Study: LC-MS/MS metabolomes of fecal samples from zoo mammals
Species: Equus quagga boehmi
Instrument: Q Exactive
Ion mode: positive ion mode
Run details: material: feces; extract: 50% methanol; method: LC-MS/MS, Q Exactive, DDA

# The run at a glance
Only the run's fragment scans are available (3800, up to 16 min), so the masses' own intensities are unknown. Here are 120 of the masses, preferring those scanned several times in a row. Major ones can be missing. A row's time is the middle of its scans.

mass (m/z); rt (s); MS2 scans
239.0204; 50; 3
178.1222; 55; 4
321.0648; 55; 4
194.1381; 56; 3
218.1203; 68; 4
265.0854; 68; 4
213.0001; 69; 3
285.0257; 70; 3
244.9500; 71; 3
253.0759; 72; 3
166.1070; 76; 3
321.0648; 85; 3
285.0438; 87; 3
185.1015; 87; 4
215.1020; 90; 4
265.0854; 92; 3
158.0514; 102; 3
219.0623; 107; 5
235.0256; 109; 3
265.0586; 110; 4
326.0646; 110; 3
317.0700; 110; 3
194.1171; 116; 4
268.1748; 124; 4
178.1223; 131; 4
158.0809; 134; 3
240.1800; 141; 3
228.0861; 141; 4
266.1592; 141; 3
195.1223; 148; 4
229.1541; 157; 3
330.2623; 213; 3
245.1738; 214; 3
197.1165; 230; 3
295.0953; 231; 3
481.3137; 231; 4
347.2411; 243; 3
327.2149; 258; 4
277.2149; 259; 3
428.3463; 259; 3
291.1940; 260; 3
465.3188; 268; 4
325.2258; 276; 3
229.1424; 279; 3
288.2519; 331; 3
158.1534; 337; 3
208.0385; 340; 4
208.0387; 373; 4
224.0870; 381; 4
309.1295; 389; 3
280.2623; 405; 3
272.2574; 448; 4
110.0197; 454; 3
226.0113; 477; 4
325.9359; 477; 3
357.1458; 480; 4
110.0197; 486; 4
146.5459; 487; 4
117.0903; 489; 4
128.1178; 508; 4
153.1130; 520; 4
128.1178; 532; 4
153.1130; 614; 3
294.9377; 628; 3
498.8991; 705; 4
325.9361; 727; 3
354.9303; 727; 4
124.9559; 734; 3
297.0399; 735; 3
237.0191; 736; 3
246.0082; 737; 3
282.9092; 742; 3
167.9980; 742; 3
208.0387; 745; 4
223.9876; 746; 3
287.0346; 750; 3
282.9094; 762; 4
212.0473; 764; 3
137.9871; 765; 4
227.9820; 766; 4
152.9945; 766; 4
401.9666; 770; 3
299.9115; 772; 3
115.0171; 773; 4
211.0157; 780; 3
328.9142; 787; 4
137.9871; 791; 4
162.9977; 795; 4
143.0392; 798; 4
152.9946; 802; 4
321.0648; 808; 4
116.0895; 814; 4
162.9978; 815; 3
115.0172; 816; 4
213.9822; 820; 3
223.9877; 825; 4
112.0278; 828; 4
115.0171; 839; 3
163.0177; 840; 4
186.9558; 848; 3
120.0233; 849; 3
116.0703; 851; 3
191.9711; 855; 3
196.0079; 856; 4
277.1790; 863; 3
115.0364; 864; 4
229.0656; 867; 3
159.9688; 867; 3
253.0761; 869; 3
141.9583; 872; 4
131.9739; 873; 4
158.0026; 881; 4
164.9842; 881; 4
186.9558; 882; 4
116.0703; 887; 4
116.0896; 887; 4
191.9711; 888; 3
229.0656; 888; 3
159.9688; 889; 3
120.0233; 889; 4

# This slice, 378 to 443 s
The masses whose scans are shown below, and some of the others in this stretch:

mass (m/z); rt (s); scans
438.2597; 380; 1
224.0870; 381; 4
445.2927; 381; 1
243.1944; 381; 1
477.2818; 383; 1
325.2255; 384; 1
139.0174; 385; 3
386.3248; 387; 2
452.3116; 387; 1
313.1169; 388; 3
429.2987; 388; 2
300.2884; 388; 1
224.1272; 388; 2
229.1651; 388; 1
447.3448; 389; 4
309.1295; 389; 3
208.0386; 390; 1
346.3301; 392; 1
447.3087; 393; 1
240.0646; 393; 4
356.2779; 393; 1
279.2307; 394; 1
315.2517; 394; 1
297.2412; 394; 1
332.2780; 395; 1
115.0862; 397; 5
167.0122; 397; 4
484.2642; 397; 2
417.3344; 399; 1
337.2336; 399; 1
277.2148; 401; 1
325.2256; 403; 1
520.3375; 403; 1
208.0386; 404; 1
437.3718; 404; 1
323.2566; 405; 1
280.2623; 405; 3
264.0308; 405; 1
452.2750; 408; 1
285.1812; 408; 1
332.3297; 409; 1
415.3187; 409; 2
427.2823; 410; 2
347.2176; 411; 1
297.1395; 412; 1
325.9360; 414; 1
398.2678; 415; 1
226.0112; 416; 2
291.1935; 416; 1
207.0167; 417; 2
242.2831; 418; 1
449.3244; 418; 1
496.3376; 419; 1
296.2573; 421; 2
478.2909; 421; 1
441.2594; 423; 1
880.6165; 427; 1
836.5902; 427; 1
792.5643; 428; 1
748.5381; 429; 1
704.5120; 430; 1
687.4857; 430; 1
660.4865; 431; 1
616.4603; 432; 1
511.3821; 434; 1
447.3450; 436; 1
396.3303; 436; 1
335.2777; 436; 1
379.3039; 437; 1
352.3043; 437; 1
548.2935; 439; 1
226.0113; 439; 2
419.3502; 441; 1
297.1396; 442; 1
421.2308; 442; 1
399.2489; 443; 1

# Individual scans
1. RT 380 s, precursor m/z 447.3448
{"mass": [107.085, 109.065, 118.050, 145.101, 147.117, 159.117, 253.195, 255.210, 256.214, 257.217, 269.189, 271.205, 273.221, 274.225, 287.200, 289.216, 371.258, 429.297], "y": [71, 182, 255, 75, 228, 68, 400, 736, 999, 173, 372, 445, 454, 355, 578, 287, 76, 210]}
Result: Tentative composition C28H47O4+. Confidence 0.63.
Peak formulas, by exact mass: 289.216 = C19H29O2+ | 287.200 = C19H27O2+ | 273.221 = C19H29O+ | 271.205 = C19H27O+ | 255.210 = C19H27+ | 159.117 = C12H15+ | 147.117 = C11H15+ | 145.101 = C11H13+ | 109.065 = C7H9O+ | 107.085 = C8H11+

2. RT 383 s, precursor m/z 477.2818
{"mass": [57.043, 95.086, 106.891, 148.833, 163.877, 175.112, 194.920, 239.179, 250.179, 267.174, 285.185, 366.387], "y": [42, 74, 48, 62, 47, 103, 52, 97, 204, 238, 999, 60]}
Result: C27H41O7+; most likely C27H40O7 as [M+H]+. No structure assigned. A better scan would help confirm this. Confidence 0.76.
Peak formulas, by exact mass: 285.185 = C19H25O2+ | 267.174 = C19H23O+ | 239.179 = C18H23+ | 175.112 = C12H15O+ | 95.086 = C7H11+

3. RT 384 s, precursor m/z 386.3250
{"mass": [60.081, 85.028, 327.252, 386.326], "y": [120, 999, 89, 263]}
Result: Lipid: CAR 15:0 (C22H43NO4, [M+H]+).
Peak formulas, by exact mass: 386.326 = C22H44NO4+ (precursor) | 327.252 = C19H35O4+ | 85.028 = C4H5O2+ | 60.081 = C3H10N+

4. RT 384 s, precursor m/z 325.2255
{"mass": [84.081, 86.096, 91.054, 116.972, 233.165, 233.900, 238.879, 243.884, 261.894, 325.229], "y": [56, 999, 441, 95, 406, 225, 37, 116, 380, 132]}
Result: Likely Denatonium, CC[N+](CC)(CC(=O)Nc1c(C)cccc1C)Cc1ccccc1 (C21H29N2O, [M]+). Confidence 0.89.
Peak formulas, by exact mass: 325.229 = C21H29N2O+ (precursor) | 233.165 = C14H21N2O+ | 91.054 = C7H7+ benzyl/tropylium | 86.096 = C5H12N+ | 84.081 = C5H10N+
Possible structures for C21H29N2O [M]+ (probability): 0.89 Denatonium, CC[N+](CC)(CC(=O)Nc1c(C)cccc1C)Cc1ccccc1 | 0.11 not listed

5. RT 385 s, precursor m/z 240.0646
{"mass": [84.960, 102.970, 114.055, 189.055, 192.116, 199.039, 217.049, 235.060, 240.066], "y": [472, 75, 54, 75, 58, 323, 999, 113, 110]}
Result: Reads as calcium adduct ion (CaC8H14N3O3+). Confidence 0.84.

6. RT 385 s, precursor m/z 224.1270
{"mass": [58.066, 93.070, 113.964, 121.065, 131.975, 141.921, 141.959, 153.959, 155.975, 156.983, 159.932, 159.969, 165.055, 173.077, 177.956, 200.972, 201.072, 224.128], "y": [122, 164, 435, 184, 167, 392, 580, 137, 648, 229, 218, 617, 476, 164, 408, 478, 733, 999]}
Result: Tentative composition C12H18NO3+. This spectrum alone may not be enough to confirm it. Much of the strong signal is not assigned to this ion.

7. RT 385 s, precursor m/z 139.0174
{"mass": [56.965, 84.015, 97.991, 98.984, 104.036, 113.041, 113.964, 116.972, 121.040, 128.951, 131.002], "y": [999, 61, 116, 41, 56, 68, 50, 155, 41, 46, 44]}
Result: Reads as calcium adduct ion (CaC4H7N2O+). Confidence 0.92.

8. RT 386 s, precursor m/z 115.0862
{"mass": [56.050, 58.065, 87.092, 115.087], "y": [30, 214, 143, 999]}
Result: C5H11N2O+; most likely C5H10N2O as [M+H]+. No structure assigned. Confidence 0.90.
Peak formulas, by exact mass: 115.087 = C5H11N2O+ (precursor) | 87.092 = C4H11N2+ | 58.065 = C3H8N+ | 56.050 = C3H6N+
Possible structures for C5H10N2O [M+H]+ (probability): 0.34 1,3-Dimethyl-2-imidazolidinone, CN1CCN(C)C1=O | 0.07 1-methylpiperazin-2-one, CN1CCNCC1=O | 0.59 not listed

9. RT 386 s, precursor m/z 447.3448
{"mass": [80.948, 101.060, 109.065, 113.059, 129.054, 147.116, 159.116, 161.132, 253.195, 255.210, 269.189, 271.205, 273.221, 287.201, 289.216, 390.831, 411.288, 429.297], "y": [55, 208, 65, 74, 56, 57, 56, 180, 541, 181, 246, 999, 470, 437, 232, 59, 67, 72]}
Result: Composition C28H47O4+; not identified further. A better scan would help confirm this. Confidence 0.90.
Peak formulas, by exact mass: 289.216 = C19H29O2+ | 287.201 = C19H27O2+ | 273.221 = C19H29O+ | 271.205 = C19H27O+ | 255.210 = C19H27+ | 161.132 = C12H17+ | 159.116 = C12H15+ | 147.116 = C11H15+ | 129.054 = C6H9O3+ | 113.059 = C6H9O2+ | 109.065 = C7H9O+ | 101.060 = C5H9O2+

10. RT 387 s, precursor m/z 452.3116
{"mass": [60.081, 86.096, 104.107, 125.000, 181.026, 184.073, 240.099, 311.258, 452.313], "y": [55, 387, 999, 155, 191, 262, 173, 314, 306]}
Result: C22H47NO6P+; most likely C22H46NO6P as [M+H]+. No structure assigned. Confidence 0.97.
Peak formulas, by exact mass: 452.313 = C22H47NO6P+ (precursor) | 311.258 = C19H35O3+ | 240.099 = C8H19NO5P+ | 184.073 = C5H15NO4P+ | 181.026 = C5H10O5P+ | 125.000 = C2H6O4P+ | 104.107 = C5H14NO+ | 86.096 = C5H12N+ | 60.081 = C3H10N+

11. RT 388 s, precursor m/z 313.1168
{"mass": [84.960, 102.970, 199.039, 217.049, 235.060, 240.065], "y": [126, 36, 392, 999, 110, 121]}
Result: Ranked ion formulas (unconfirmed): C17H17N2O4+, score 0.85. The first would be C17H16N2O4 as [M+H]+. Assuming C17H17N2O4+: fragments: 240.065 C14H10NO3+, 217.049 C12H9O4+, 199.039 C12H7O3+.

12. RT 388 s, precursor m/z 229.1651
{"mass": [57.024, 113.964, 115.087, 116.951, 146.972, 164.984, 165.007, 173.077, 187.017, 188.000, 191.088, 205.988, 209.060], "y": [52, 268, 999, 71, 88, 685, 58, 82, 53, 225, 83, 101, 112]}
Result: Composition C10H21N4O2+; not identified further.

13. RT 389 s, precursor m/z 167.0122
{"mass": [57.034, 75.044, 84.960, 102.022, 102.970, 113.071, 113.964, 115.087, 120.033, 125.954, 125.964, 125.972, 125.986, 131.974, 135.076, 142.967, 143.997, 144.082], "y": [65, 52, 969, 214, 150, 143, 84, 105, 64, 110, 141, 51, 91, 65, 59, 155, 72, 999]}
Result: Reads as calcium adduct ion (CaC5H7N2O2+). Confidence 0.60.

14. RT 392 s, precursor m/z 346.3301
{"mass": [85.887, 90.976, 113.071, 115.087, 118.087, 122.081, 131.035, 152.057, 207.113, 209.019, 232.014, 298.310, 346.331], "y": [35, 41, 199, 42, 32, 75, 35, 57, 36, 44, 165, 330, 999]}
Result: By mass alone: 122.081 C4H12NO3+, 113.071 C5H9N2O+.

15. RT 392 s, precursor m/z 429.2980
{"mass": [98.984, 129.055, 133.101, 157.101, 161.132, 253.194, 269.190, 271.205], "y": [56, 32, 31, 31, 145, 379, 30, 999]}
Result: Composition C27H41O4+; not identified further. Confidence 1.00.
Peak formulas, by exact mass: 271.205 = C19H27O+ | 253.194 = C19H25+ | 161.132 = C12H17+
Possible structures (probability): 0.07 C=C1COC2(OC3CC4C5CC=C6CC(O)CCC6(C)C5CCC4(C)C3C2C)C(O)C1 as [M+H]+ (in silico) | 0.04 CC1COC2(OC3CC4C5CC(O)C6CC=CCC6(C)C5CCC4(C)C3C2C)C(=O)C1 as [M+H]+ | 0.03 Taccagenin, CC1C2C(CC3C4CC=C5CC(O)CCC5(C)C4CCC32C)OC12CCC(CO)(CO)O2 as [M+H-H2O]+ | 0.86 not listed

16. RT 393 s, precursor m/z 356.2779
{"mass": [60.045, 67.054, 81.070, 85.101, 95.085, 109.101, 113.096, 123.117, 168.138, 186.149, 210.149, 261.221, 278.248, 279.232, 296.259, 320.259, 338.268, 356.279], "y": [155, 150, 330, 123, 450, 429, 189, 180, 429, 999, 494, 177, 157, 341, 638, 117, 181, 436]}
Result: Composition C20H38NO4+; not identified further. Confidence 0.98.
Peak formulas, by exact mass: 356.279 = C20H38NO4+ (precursor) | 338.268 = C20H36NO3+ | 320.259 = C20H34NO2+ | 296.259 = C18H34NO2+ | 279.232 = C18H31O2+ | 278.248 = C18H32NO+ | 261.221 = C18H29O+ | 210.149 = C12H20NO2+ | 186.149 = C10H20NO2+ | 168.138 = C10H18NO+ | 123.117 = C9H15+ | 113.096 = C7H13O+ | 109.101 = C8H13+ | 95.085 = C7H11+ | 85.101 = C6H13+ | 81.070 = C6H9+ | 67.054 = C5H7+ | 60.045 = C2H6NO+

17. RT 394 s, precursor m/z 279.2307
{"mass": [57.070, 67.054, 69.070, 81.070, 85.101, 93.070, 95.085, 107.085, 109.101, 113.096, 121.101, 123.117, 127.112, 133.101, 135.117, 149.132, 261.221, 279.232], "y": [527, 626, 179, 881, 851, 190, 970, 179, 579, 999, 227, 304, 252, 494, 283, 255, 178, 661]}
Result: Composition C18H31O2+; not identified further. Confidence 1.00.
Peak formulas, by exact mass: 279.232 = C18H31O2+ (precursor) | 261.221 = C18H29O+ | 149.132 = C11H17+ | 135.117 = C10H15+ | 133.101 = C10H13+ | 127.112 = C8H15O+ | 123.117 = C9H15+ | 121.101 = C9H13+ | 113.096 = C7H13O+ | 109.101 = C8H13+ | 107.085 = C8H11+ | 95.085 = C7H11+ | 93.070 = C7H9+ | 85.101 = C6H13+ | 81.070 = C6H9+ | 69.070 = C5H9+ | 67.054 = C5H7+ | 57.070 = C4H9+

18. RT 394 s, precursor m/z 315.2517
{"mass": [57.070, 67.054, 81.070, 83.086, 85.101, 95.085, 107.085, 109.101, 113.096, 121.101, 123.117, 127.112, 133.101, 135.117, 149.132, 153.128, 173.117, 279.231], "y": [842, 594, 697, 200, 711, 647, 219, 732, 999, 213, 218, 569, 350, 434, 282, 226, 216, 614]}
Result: A weak lead: FA 18:1;O2, C18H34O4, [M+H]+. Confidence 0.67.
Peak formulas, by exact mass: 279.231 = C18H31O2+ | 173.117 = C9H17O3+ | 153.128 = C10H17O+ | 149.132 = C11H17+ | 135.117 = C10H15+ | 133.101 = C10H13+ | 127.112 = C8H15O+ | 123.117 = C9H15+ | 121.101 = C9H13+ | 113.096 = C7H13O+ | 109.101 = C8H13+ | 107.085 = C8H11+ | 95.085 = C7H11+ | 85.101 = C6H13+ | 83.086 = C6H11+ | 81.070 = C6H9+ | 67.054 = C5H7+ | 57.070 = C4H9+

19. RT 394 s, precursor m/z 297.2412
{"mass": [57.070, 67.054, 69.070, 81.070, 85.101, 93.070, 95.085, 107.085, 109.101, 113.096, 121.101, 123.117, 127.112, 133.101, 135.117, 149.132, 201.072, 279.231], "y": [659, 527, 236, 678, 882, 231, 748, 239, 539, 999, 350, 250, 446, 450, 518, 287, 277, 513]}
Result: Elutes with scan 18, and the two masses fit one molecule, C18H34O4, as [M+H]+ there and [M+H-H2O]+ here. That would make the ion C18H33O3+.
Peak formulas, by exact mass: 279.231 = C18H31O2+ | 149.132 = C11H17+ | 135.117 = C10H15+ | 133.101 = C10H13+ | 127.112 = C8H15O+ | 123.117 = C9H15+ | 121.101 = C9H13+ | 113.096 = C7H13O+ | 109.101 = C8H13+ | 107.085 = C8H11+ | 95.085 = C7H11+ | 93.070 = C7H9+ | 85.101 = C6H13+ | 81.070 = C6H9+ | 69.070 = C5H9+ | 67.054 = C5H7+ | 57.070 = C4H9+

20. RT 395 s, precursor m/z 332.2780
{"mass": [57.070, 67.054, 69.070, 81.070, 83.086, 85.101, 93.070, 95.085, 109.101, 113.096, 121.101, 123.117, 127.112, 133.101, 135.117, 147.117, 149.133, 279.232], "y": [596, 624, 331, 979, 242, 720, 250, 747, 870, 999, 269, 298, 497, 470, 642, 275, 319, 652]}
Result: Appears at about the same time as scan 18, and together they fit one molecule, C18H34O4, as [M+H]+ there and [M+NH4]+ here. So this ion is probably C18H38NO4+.
Peak formulas, by exact mass: 279.232 = C18H31O2+ | 149.133 = C11H17+ | 147.117 = C11H15+ | 135.117 = C10H15+ | 133.101 = C10H13+ | 127.112 = C8H15O+ | 123.117 = C9H15+ | 121.101 = C9H13+ | 113.096 = C7H13O+ | 109.101 = C8H13+ | 95.085 = C7H11+ | 93.070 = C7H9+ | 85.101 = C6H13+ | 83.086 = C6H11+ | 81.070 = C6H9+ | 69.070 = C5H9+ | 67.054 = C5H7+ | 57.070 = C4H9+

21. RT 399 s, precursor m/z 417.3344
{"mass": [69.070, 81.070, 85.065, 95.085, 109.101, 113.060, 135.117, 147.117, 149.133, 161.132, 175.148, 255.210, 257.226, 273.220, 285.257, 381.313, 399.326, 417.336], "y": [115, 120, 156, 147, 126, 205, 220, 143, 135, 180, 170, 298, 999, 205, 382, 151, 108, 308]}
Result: Composition C27H45O3+; not identified further. Confidence 1.00.
Peak formulas, by exact mass: 417.336 = C27H45O3+ (precursor) | 399.326 = C27H43O2+ | 285.257 = C21H33+ | 257.226 = C19H29+ | 255.210 = C19H27+ | 175.148 = C13H19+ | 161.132 = C12H17+ | 149.133 = C11H17+ | 147.117 = C11H15+ | 135.117 = C10H15+ | 113.060 = C6H9O2+ | 109.101 = C8H13+ | 95.085 = C7H11+ | 85.065 = C5H9O+ | 81.070 = C6H9+ | 69.070 = C5H9+

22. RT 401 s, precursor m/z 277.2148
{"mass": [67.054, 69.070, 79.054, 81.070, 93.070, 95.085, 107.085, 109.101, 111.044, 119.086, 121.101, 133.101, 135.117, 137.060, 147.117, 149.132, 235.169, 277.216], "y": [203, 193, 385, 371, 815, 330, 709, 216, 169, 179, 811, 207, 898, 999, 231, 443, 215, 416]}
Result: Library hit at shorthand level: FA 18:3;O | C18H30O3 | [M+H-H2O]+. Only the carbons, unsaturation and extra oxygens of the chain are known.
Peak formulas, by exact mass: 277.216 = C18H29O2+ (precursor) | 235.169 = C15H23O2+ | 149.132 = C11H17+ | 147.117 = C11H15+ | 137.060 = C8H9O2+ | 135.117 = C10H15+ | 133.101 = C10H13+ | 121.101 = C9H13+ | 119.086 = C9H11+ | 109.101 = C8H13+ | 107.085 = C8H11+ | 95.085 = C7H11+ | 93.070 = C7H9+ | 81.070 = C6H9+ | 79.054 = C6H7+ | 69.070 = C5H9+ | 67.054 = C5H7+

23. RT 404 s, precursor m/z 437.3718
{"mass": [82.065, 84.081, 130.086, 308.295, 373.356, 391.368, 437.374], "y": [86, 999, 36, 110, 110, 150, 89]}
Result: C26H49N2O3+; most likely C26H48N2O3 as [M+H]+. No structure assigned. Confidence 0.77. Class: Carboxylic acids and derivatives.
Peak formulas, by exact mass: 437.374 = C26H49N2O3+ (precursor) | 391.368 = C25H47N2O+ | 308.295 = C20H38NO+ | 84.081 = C5H10N+ | 82.065 = C5H8N+

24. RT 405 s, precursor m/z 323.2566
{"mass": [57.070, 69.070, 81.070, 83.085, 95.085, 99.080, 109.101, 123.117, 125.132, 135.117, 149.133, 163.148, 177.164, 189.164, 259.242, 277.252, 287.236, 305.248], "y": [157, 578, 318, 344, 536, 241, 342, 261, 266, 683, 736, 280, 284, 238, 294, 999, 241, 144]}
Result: C20H35O3+; most likely C20H34O3 as [M+H]+. No structure assigned. Confidence 0.85.
Peak formulas, by exact mass: 305.248 = C20H33O2+ | 287.236 = C20H31O+ | 277.252 = C19H33O+ | 259.242 = C19H31+ | 189.164 = C14H21+ | 177.164 = C13H21+ | 163.148 = C12H19+ | 149.133 = C11H17+ | 135.117 = C10H15+ | 125.132 = C9H17+ | 123.117 = C9H15+ | 109.101 = C8H13+ | 99.080 = C6H11O+ | 95.085 = C7H11+ | 83.085 = C6H11+ | 81.070 = C6H9+ | 69.070 = C5H9+ | 57.070 = C4H9+
Possible structures for C20H34O3 [M+H]+ (probability): 0.13 Imbricatolic Acid, C=C1CCC2C(C)(C(=O)O)CCCC2(C)C1CCC(C)CCO | 0.87 not listed

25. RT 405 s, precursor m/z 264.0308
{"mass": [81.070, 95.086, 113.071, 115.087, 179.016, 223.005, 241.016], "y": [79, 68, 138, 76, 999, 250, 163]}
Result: Ranked ion formulas (unconfirmed): C12H10NO4S+, score 0.14.

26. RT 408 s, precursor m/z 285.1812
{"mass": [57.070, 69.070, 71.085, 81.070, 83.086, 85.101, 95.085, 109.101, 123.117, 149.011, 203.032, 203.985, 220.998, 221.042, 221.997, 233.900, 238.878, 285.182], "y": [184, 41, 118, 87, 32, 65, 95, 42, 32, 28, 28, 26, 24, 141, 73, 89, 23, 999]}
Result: Composition C17H26NaO2+; not identified further. Another ion of the same compound would help confirm this. Confidence 0.97.
Peak formulas, by exact mass: 285.182 = C17H26NaO2+ (precursor) | 123.117 = C9H15+ | 109.101 = C8H13+ | 95.085 = C7H11+ | 85.101 = C6H13+ | 83.086 = C6H11+ | 81.070 = C6H9+ | 71.085 = C5H11+ | 69.070 = C5H9+ | 57.070 = C4H9+

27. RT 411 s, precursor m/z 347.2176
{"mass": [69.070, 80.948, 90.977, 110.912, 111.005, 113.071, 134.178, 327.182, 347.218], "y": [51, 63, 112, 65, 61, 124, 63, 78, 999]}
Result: Composition C19H32NaO4+; not identified further. Another ion of the same compound would help confirm this.

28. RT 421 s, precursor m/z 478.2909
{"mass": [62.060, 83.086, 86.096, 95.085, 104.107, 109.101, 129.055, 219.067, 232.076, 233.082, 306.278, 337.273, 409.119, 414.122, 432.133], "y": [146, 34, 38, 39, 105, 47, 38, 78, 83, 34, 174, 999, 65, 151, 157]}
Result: Lipid: LPE 18:2 (C23H44NO7P, [M+H]+).
Peak formulas, by exact mass: 337.273 = C21H37O3+ | 109.101 = C8H13+ | 62.060 = C2H8NO+

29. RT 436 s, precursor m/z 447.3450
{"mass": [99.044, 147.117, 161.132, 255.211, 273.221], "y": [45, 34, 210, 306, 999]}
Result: C28H47O4+; most likely C28H46O4 as [M+H]+. No structure assigned. Confidence 0.98.
Peak formulas, by exact mass: 273.221 = C19H29O+ | 255.211 = C19H27+ | 161.132 = C12H17+ | 99.044 = C5H7O2+
Possible structures for C28H46O4 [M+H]+ (probability): 0.14 CC1C2C(CC3C4CCC5CC(O)CCC5(C)C4CCC32C)OC12CCC(C)(CO)CO2 (in silico) | 0.07 COC1CCC2(C)C(CCC3C2CCC2(C)C3CC3OC4(OCC(C)CC4O)C(C)C32)C1 | 0.05 COCC1C2C(CC3C4CC(O)C5CCCCC5(C)C4CCC32C)OC12CCC(C)CO2 | 0.03 COCC1C2C(CC3C4CCC5(O)CCCCC5(C)C4CCC32C)OC12CCC(C)CO2 | 0.71 not listed

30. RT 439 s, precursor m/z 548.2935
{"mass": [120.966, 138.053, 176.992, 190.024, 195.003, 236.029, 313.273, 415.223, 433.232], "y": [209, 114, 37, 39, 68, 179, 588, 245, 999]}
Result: C24H48NNaO9P+; most likely C24H48NO9P as [M+Na]+. No structure assigned. Confidence 0.97.
Peak formulas, by exact mass: 433.232 = C19H39NaO7P+ | 415.223 = C21H36O6P+ | 313.273 = C19H37O3+ | 236.029 = C5H12NNaO6P+ | 195.003 = C3H9NaO6P+ | 138.053 = C5H9NNaO2+
Possible structures for C24H48NO9P [M+Na]+ (probability): 0.10 CCCCCCCCCCCCCCCC(=O)OCC(O)COP(=O)(O)OCCNC(C)C(=O)O (in silico) | 0.03 CCCCCCCCCCCCCCCC(=O)OCC(O)COP(=O)(O)OCC(NCC)C(=O)O (in silico) | 0.87 not listed

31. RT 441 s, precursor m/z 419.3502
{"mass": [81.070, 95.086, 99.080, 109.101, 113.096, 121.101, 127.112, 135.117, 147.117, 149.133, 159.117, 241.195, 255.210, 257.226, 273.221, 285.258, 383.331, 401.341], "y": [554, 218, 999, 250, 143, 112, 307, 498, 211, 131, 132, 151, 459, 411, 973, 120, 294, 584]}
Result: Composition C27H47O3+; not identified further. Confidence 1.00.
Peak formulas, by exact mass: 401.341 = C27H45O2+ | 383.331 = C27H43O+ | 285.258 = C21H33+ | 273.221 = C19H29O+ | 257.226 = C19H29+ | 159.117 = C12H15+ | 149.133 = C11H17+ | 147.117 = C11H15+ | 135.117 = C10H15+ | 127.112 = C8H15O+ | 121.101 = C9H13+ | 113.096 = C7H13O+ | 109.101 = C8H13+ | 99.080 = C6H11O+ | 95.086 = C7H11+ | 81.070 = C6H9+

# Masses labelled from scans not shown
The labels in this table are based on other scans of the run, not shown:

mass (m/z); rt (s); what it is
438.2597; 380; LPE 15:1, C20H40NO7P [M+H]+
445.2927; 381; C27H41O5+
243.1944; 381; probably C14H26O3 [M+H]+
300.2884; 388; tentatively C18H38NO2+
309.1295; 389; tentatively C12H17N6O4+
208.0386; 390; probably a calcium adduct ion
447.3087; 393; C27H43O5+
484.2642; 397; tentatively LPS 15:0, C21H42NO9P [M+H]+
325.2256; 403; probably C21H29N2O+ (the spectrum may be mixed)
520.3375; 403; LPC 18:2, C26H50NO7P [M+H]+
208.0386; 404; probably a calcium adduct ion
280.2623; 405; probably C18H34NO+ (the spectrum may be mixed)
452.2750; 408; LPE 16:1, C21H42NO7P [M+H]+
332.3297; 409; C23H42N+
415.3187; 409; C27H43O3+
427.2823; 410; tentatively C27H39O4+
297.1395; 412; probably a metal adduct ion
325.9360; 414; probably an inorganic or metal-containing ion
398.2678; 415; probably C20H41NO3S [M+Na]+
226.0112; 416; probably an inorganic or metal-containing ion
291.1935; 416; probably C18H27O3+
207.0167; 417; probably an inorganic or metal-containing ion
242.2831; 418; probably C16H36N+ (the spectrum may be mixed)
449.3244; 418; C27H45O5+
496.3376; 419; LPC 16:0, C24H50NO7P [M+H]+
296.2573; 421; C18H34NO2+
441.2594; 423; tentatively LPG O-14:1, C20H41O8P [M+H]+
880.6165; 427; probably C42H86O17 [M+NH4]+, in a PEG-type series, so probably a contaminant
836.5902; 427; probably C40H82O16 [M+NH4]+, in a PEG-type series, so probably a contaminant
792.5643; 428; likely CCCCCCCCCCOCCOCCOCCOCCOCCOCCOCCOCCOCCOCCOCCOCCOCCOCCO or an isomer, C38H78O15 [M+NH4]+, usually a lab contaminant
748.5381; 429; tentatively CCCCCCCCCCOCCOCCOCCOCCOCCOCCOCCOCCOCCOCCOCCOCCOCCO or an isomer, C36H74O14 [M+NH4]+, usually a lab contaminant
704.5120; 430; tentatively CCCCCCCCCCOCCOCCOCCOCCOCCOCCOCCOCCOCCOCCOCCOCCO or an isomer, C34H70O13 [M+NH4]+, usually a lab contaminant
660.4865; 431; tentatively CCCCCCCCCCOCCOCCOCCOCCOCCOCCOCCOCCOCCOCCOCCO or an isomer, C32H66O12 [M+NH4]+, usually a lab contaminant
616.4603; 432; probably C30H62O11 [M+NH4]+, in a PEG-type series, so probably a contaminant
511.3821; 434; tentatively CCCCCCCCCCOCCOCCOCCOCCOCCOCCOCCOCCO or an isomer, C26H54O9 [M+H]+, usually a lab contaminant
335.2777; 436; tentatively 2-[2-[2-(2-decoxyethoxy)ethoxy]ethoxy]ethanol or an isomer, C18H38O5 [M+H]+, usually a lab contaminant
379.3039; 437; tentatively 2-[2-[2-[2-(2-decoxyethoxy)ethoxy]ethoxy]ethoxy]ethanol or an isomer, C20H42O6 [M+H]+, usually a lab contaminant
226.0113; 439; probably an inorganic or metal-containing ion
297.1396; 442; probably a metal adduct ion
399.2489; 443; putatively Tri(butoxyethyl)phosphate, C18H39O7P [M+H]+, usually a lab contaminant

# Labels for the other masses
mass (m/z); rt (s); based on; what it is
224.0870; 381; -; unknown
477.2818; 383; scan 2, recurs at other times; probably C27H40O7 [M+H]+ (perhaps background, or a peak's tail)
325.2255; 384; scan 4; likely Denatonium, C21H29N2O [M]+, usually a lab contaminant
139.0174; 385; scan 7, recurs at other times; probably a calcium adduct ion (perhaps background, or a peak's tail)
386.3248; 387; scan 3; CAR 15:0, C22H43NO4 [M+H]+
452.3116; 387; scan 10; probably C22H46NO6P [M+H]+
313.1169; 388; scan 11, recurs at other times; unknown (perhaps background, or a peak's tail)
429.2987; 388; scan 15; C27H41O4+
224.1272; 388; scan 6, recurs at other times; tentatively C12H18NO3+ (the spectrum may be mixed) (perhaps background, or a peak's tail)
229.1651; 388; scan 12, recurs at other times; probably C10H21N4O2+ (perhaps background, or a peak's tail)
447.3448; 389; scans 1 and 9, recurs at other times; tentatively C28H47O4+ (perhaps background, or a peak's tail)
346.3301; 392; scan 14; unknown
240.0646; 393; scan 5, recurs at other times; probably a calcium adduct ion (perhaps background, or a peak's tail)
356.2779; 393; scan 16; C20H38NO4+
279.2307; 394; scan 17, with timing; probably [M+H-2H2O]+ of the molecule that gives 315.2517 (tentatively FA 18:1;O2)
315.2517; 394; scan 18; tentatively FA 18:1;O2, C18H34O4 [M+H]+
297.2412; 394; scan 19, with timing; probably [M+H-H2O]+ of the molecule that gives 315.2517 (tentatively FA 18:1;O2)
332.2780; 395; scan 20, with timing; probably [M+NH4]+ of the molecule that gives 315.2517 (tentatively FA 18:1;O2)
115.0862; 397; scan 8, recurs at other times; probably C5H10N2O [M+H]+ (perhaps background, or a peak's tail)
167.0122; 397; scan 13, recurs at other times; probably a calcium adduct ion (perhaps background, or a peak's tail)
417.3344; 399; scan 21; C27H45O3+
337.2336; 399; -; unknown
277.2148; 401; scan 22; putatively FA 18:3;O, C18H30O3 [M+H-H2O]+
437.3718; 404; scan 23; probably C26H48N2O3 [M+H]+
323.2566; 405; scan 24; probably C20H34O3 [M+H]+
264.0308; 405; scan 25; unknown
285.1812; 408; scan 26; probably C17H26NaO2+
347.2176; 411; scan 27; probably C19H32NaO4+
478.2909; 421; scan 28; LPE 18:2, C23H44NO7P [M+H]+
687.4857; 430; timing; probably [M+H]+ of the molecule that gives 704.5120 (C34H70O13), usually a lab contaminant
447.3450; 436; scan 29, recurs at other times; probably C28H46O4 [M+H]+ (perhaps background, or a peak's tail)
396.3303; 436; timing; probably [M+NH4]+ of the molecule that gives 379.3039 (C20H42O6), usually a lab contaminant
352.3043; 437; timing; probably [M+NH4]+ of the molecule that gives 335.2777 (C18H38O5), usually a lab contaminant
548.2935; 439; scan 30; probably C24H48NO9P [M+Na]+
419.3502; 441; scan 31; C27H47O3+
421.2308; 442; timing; probably [M+Na]+ of the molecule that gives 399.2489 (putatively Tri(butoxyethyl)phosphate), usually a lab contaminant

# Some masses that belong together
- At 394 s, 4 masses probably come from one molecule, tentatively FA 18:1;O2 (C18H34O4): 315.2517 [M+H]+, 332.2780 [M+NH4]+, 297.2412 [M+H-H2O]+ and 279.2307 [M+H-2H2O]+.
- At 430 s, 2 masses probably come from one molecule, tentatively CCCCCCCCCCOCCOCCOCCOCCOCCOCCOCCOCCOCCOCCOCCOCCO or an isomer (C34H70O13), usually a lab contaminant: 704.5120 [M+NH4]+ and 687.4857 [M+H]+.
- At 436 s, 2 masses probably come from one molecule, tentatively 2-[2-[2-(2-decoxyethoxy)ethoxy]ethoxy]ethanol or an isomer (C18H38O5), usually a lab contaminant: 335.2777 [M+H]+ and 352.3043 [M+NH4]+.
- At 437 s, 2 masses probably come from one molecule, tentatively 2-[2-[2-[2-(2-decoxyethoxy)ethoxy]ethoxy]ethoxy]ethanol or an isomer (C20H42O6), usually a lab contaminant: 379.3039 [M+H]+ and 396.3303 [M+NH4]+.
- At 443 s, 2 masses probably come from one molecule, putatively Tri(butoxyethyl)phosphate (C18H39O7P), usually a lab contaminant: 399.2489 [M+H]+ and 421.2308 [M+Na]+.